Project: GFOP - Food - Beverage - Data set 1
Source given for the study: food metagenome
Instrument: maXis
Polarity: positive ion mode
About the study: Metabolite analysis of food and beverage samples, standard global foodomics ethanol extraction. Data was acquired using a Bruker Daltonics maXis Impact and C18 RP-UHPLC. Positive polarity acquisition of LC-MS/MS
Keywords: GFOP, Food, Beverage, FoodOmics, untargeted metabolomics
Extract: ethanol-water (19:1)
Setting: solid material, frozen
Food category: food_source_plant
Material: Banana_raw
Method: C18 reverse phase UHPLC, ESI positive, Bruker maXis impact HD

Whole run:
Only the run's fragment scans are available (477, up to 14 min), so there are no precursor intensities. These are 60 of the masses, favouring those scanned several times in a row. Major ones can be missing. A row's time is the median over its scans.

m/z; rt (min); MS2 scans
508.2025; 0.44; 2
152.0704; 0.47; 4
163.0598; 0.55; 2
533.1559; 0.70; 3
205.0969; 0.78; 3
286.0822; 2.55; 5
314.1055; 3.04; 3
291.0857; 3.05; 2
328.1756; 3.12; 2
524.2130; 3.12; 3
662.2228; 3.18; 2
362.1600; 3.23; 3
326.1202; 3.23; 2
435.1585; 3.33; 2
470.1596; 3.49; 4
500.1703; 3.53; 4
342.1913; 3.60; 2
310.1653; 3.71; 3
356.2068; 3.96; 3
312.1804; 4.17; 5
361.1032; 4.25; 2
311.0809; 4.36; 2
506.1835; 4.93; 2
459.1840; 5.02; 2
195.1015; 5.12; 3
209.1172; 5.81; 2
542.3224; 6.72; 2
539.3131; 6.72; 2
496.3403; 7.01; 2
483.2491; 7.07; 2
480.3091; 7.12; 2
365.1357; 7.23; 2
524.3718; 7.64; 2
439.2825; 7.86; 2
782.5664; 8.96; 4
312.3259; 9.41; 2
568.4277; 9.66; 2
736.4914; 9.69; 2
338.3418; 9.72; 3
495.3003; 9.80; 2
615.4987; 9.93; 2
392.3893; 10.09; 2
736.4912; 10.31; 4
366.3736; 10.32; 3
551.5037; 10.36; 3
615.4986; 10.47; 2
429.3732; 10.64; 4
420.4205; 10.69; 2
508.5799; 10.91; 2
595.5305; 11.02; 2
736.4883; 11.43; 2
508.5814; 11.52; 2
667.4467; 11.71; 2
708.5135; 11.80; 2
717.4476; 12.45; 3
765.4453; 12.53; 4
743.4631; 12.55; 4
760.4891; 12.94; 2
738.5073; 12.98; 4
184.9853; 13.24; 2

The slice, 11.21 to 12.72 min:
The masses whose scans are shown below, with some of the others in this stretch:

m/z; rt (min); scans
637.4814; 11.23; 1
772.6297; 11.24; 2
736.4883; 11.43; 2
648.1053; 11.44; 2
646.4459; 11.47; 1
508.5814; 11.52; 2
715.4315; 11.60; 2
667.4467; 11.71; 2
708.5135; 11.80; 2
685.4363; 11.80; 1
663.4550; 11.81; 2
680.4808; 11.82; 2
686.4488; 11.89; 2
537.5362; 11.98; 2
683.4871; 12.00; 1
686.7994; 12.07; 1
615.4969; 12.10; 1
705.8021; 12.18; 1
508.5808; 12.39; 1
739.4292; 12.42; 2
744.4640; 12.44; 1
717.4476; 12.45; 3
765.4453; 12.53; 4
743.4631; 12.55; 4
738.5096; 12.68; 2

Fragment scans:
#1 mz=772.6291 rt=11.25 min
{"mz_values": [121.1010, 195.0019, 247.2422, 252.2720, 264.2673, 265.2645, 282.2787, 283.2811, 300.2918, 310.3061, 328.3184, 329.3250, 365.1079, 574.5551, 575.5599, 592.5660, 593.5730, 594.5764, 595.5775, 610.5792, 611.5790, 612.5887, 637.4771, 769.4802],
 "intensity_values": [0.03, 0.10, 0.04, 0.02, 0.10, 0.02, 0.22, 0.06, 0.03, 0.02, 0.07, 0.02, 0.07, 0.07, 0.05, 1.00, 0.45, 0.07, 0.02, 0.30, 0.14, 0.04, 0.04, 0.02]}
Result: Likely formula C44H85NO9 ([M+H]+, ion C44H86NO9+). Confidence 0.99. Class: Sphingolipids.
Peaks: 611.5790 C42H75O2+; 610.5792 C38H76NO4+; 592.5660 C38H74NO3+; 574.5551 C38H72NO2+; 282.2787 C18H36NO+; 264.2673 C18H34N+; 247.2422 C18H31+

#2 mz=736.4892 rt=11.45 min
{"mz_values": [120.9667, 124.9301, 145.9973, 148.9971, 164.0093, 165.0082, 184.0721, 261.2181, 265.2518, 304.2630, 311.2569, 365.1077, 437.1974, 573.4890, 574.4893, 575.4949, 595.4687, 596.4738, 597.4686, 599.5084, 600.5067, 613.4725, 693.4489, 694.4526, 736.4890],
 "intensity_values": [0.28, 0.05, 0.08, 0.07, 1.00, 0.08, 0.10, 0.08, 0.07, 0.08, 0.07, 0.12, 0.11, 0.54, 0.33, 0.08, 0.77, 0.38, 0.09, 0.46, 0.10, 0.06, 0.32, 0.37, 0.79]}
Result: Ion formula C39H72NNaO8P+; adduct and structure open. Confidence 0.99. Class: Glycerophospholipids.
Peaks: 736.4890 precursor; 694.4526 C37H68NaO8P+•; 693.4489 C37H67NaO8P+ (C2H5N lost); 613.4725 C37H67NaO3P+; 595.4687 C37H64NaO4+; 573.4890 C37H65O4+; 304.2630 C20H34NO+; 265.2518 C18H33O+; 261.2181 C16H30NaO+; 148.9971 C2H7NaO4P+; 145.9973 C2H6NNaO3P+

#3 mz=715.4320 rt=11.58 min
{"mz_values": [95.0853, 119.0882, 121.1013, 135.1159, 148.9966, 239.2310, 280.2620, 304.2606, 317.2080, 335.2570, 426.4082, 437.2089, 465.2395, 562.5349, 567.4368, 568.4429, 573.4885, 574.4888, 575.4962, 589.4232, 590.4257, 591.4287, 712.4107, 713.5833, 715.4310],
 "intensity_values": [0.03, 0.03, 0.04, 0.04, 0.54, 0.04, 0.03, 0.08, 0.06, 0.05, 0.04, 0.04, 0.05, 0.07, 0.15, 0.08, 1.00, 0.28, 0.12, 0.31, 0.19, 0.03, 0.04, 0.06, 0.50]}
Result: Best ion formula, uncertain: C39H65NaO8P+. Confidence 0.65.
Possible structures for C39H65O8P [M+Na]+ (probability): CCC=CCC=CCC=CCCCCCCCC(=O)OC(COC(=O)CCCCCC=CCC=CCC=CCC)COP(=O)(O)OCC (26%); CCC=CCC=CCC=CCC=CCC=CCCCC(=O)OC(COC(=O)CCCCCCCC=CCCCC)COP(=O)(O)OCC (9%); CCC=CCC=CCC=CCC=CCC=CCC=CCCC(=O)OC(COC(=O)CCCCCCCCCCC)COP(=O)(O)OCC (8%); CCC=CCC=CCC=CCC=CCCC(=O)OC(COC(=O)CCCCCCCC=CCC=CCCCCC)COP(=O)(O)OCC (8%); other (49%)
Peaks: 715.4310 precursor; 573.4885 C37H65O4+; 567.4368 C35H60NaO4+; 317.2080 C18H30NaO3+; 148.9966 C2H7NaO4P+

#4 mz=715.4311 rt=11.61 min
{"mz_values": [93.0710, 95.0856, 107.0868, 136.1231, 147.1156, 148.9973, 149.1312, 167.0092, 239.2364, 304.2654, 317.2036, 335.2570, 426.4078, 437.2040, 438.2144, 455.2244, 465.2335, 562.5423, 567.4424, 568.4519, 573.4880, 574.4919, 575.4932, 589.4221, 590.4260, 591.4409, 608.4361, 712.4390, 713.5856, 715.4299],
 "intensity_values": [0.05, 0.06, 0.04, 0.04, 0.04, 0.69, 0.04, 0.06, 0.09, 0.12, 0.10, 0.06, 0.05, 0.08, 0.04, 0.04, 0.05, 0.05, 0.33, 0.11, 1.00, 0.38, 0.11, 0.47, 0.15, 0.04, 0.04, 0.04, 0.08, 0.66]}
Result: Best ion formula, uncertain: C39H65NaO8P+. Confidence 0.65.
Possible structures for C39H65O8P [M+Na]+ (probability): CCC=CCC=CCC=CCCCCCCCC(=O)OC(COC(=O)CCCCCC=CCC=CCC=CCC)COP(=O)(O)OCC (26%); CCC=CCC=CCC=CCC=CCC=CCCCC(=O)OC(COC(=O)CCCCCCCC=CCCCC)COP(=O)(O)OCC (9%); CCC=CCC=CCC=CCC=CCC=CCC=CCCC(=O)OC(COC(=O)CCCCCCCCCCC)COP(=O)(O)OCC (8%); CCC=CCC=CCC=CCC=CCCC(=O)OC(COC(=O)CCCCCCCC=CCC=CCCCCC)COP(=O)(O)OCC (8%); other (49%)
Peaks: 715.4299 precursor; 591.4409 C37H60NaO4+; 573.4880 C37H65O4+; 567.4424 C37H59O4+; 437.2040 C21H35NaO6P+; 239.2364 C16H31O+; 148.9973 C2H7NaO4P+; 95.0856 C7H11+

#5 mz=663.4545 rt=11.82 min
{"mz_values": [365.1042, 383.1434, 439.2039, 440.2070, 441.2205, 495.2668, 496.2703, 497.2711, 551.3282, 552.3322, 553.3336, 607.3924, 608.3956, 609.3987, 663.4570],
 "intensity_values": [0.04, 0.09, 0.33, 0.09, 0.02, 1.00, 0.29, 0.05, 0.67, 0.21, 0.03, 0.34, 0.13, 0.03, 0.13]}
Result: Level 2: Tris(2,4-di-tert-butylphenyl)phosphate | C42H63O4P | [M+H]+ | CC(C)(C)c1ccc(OP(=O)(Oc2ccc(C(C)(C)C)cc2C(C)(C)C)Oc2ccc(C(C)(C)C)cc2C(C)(C)C)c(C(C)(C)C)c1. Class: Organic phosphoric acids and derivatives.
Peaks: 663.4570 precursor; 607.3924 C38H56O4P+ (C4H8 lost); 551.3282 C34H48O4P+; 495.2668 C30H40O4P+; 439.2039 C26H32O4P+

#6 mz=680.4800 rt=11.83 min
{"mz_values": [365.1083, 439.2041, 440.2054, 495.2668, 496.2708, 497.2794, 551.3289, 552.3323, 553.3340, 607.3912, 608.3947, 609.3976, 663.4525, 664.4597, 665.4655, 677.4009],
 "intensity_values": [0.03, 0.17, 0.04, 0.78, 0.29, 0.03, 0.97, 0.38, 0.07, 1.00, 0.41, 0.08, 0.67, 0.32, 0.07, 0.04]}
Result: Appears at about the same time as scan 5, and together they fit one molecule, C42H63O4P, as [M+H]+ there and [M+NH4]+ here. [M+NH4]+ of C42H63O4P, probably Tris(2,4-di-tert-butylphenyl)phosphate, CC(C)(C)c1ccc(OP(=O)(Oc2ccc(C(C)(C)C)cc2C(C)(C)C)Oc2ccc(C(C)(C)C)cc2C(C)(C)C)c(C(C)(C)C)c1. Confidence 0.80. Class: Organic phosphoric acids and derivatives.
Possible structures for C42H63O4P [M+NH4]+ (probability): Tris(2,4-di-tert-butylphenyl)phosphate, CC(C)(C)c1ccc(OP(=O)(Oc2ccc(C(C)(C)C)cc2C(C)(C)C)Oc2ccc(C(C)(C)C)cc2C(C)(C)C)c(C(C)(C)C)c1 (80%); other (20%)
Peaks: 664.4597 C42H65O4P+•; 663.4525 C42H64O4P+ (NH3 lost); 607.3912 C38H56O4P+ (C4H11N lost); 551.3289 C34H48O4P+; 495.2668 C30H40O4P+; 439.2041 C26H32O4P+

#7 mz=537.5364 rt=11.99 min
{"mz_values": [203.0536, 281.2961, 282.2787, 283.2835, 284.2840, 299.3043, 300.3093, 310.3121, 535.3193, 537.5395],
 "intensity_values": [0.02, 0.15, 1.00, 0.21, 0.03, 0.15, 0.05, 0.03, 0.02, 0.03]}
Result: [M+H]+ of C34H68N2O2; a weak lead is N-[2-(hexadecanoylamino)ethyl]hexadecanamide, CCCCCCCCCCCCCCCC(=O)NCCNC(=O)CCCCCCCCCCCCCCC or something close to it. Confidence 0.68. Class: Fatty Acyls.
Peaks: 537.5395 precursor; 299.3043 C18H39N2O+; 282.2787 C18H36NO+; 281.2961 C18H37N2+

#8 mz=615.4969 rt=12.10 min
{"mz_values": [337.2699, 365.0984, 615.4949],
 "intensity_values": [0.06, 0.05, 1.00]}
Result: Best ion formula, uncertain: C39H67O5+. A better scan would help confirm this.

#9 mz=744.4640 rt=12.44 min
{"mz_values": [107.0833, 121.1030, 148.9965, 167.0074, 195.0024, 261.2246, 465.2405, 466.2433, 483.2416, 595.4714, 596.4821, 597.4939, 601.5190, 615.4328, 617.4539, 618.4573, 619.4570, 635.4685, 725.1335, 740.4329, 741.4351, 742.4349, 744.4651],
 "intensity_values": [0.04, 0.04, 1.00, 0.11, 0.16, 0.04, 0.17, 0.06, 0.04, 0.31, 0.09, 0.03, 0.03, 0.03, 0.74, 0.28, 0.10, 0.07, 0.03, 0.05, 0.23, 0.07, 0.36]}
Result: Likely formula C41H69O8P ([M+Na]+, ion C41H69NaO8P+). The selected precursor is its M+1 isotope peak. Confidence 0.84.

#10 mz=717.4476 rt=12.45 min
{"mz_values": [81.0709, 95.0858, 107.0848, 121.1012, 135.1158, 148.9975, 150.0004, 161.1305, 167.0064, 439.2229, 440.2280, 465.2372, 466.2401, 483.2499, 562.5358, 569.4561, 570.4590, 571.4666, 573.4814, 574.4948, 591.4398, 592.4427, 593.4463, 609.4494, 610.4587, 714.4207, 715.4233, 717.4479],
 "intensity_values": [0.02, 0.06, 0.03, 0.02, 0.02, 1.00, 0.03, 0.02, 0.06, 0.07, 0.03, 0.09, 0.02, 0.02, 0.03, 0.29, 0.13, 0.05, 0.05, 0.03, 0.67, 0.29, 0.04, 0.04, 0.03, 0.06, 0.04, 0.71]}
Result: Likely formula C39H67O8P ([M+Na]+, ion C39H67NaO8P+). Confidence 0.92. Class: Glycerophospholipids.
Possible structures for C39H67O8P [M+Na]+ (probability): CCC=CCC=CCC=CCCCCCCCC(=O)OC(COC(=O)CCCCCCCC=CCC=CCCC)COP(=O)(O)OCC (26%); CCC=CCC=CCC=CCCCCCC(=O)OC(COC(=O)CCCCCCCC=CCC=CCCCCC)COP(=O)(O)OCC (11%); CCC=CCC=CCC=CCC=CCCCCCCC(=O)OC(COC(=O)CCCCCCCC=CCCCC)COP(=O)(O)OCC (8%); other (55%)
Peaks: 717.4479 precursor; 148.9975 C2H7NaO4P+; 95.0858 C7H11+

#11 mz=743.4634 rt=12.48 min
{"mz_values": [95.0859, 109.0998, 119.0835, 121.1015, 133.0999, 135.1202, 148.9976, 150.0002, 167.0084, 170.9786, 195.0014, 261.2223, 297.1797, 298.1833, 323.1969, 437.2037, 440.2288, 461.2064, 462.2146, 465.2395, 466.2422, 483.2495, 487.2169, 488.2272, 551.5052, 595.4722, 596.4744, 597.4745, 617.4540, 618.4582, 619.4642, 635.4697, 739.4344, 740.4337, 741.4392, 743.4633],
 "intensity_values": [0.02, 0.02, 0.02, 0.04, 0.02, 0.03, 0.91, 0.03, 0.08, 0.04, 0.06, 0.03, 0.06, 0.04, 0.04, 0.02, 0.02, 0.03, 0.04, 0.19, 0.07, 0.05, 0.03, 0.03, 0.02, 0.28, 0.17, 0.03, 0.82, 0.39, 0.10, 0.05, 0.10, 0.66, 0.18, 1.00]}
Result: Likely formula C41H69O8P ([M+Na]+, ion C41H69NaO8P+). Confidence 0.93. Class: Glycerophospholipids.
Possible structures for C41H69O8P [M+Na]+ (probability): CCC=CCC=CCC=CCCCCCCCC(=O)OCC(COP(=O)(O)OCC)OC(=O)CCCCCCCC=CCC=CCC=CCC (52%); CCC=CCC=CCC=CCCCCCCCCCC(=O)OC(COC(=O)CCCCCC=CCC=CCC=CCC)COP(=O)(O)OCC (11%); other (37%)
Peaks: 743.4633 precursor; 635.4697 C41H63O5+; 167.0084 C2H9NaO5P+; 148.9976 C2H7NaO4P+; 121.1015 C9H13+

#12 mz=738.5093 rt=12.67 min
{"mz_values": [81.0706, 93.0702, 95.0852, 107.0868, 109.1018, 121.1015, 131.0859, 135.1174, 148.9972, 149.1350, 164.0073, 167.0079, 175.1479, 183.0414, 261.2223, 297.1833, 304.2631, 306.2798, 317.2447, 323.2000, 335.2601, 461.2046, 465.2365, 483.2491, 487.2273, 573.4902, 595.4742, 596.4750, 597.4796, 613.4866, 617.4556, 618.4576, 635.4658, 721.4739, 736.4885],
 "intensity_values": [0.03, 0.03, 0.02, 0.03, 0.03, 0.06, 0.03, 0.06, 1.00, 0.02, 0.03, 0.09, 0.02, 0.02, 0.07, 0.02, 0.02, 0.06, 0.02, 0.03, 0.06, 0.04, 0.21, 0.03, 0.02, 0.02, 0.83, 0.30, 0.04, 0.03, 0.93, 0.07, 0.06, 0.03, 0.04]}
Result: Best ion formula, uncertain: C41H73NO8P+. Confidence 0.84.
Peaks: 617.4556 C34H66O7P+; 595.4742 C39H63O4+; 306.2798 C20H36NO+; 261.2223 C18H29O+; 135.1174 C10H15+; 121.1015 C9H13+

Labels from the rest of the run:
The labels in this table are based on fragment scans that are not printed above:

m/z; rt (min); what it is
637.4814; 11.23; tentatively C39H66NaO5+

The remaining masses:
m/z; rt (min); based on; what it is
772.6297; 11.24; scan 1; probably C44H85NO9 [M+H]+
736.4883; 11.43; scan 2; C39H72NNaO8P+
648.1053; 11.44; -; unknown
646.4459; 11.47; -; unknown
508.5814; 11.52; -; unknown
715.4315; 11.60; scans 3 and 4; tentatively C39H65NaO8P+
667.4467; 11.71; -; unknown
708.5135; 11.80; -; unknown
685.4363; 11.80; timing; probably [M+Na]+ of the molecule that gives 663.4550 (putatively Tris(2,4-di-tert-butylphenyl)phosphate), usually a lab contaminant
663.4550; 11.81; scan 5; putatively Tris(2,4-di-tert-butylphenyl)phosphate, C42H63O4P [M+H]+, usually a lab contaminant
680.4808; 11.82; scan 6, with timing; probably [M+NH4]+ of the molecule that gives 663.4550 (putatively Tris(2,4-di-tert-butylphenyl)phosphate), usually a lab contaminant
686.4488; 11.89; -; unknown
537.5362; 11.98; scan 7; tentatively N-[2-(hexadecanoylamino)ethyl]hexadecanamide or an isomer, C34H68N2O2 [M+H]+, usually a lab contaminant
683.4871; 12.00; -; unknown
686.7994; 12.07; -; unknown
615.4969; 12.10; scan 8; tentatively C39H67O5+
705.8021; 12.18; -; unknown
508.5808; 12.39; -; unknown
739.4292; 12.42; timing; probably [M+2Na-H]+ of the molecule that gives 717.4476 (C39H67O8P)
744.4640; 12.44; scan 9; perhaps an isotope peak of C41H69NaO8P+
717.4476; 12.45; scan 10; probably C39H67O8P [M+Na]+
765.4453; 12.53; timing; probably [M+2Na-H]+ of the molecule that gives 743.4631 (C41H69O8P)
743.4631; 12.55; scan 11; probably C41H69O8P [M+Na]+
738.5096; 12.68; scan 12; tentatively C41H73NO8P+

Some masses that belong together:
- At 11.81 min, 3 masses probably come from one molecule, putatively Tris(2,4-di-tert-butylphenyl)phosphate (C42H63O4P), usually a lab contaminant: 663.4550 [M+H]+, 685.4363 [M+Na]+ and 680.4808 [M+NH4]+.
- At 12.45 min, 2 masses probably come from one molecule, C39H67O8P: 717.4476 [M+Na]+ and 739.4292 [M+2Na-H]+.
- At 12.55 min, 2 masses probably come from one molecule, C41H69O8P: 743.4631 [M+Na]+ and 765.4453 [M+2Na-H]+.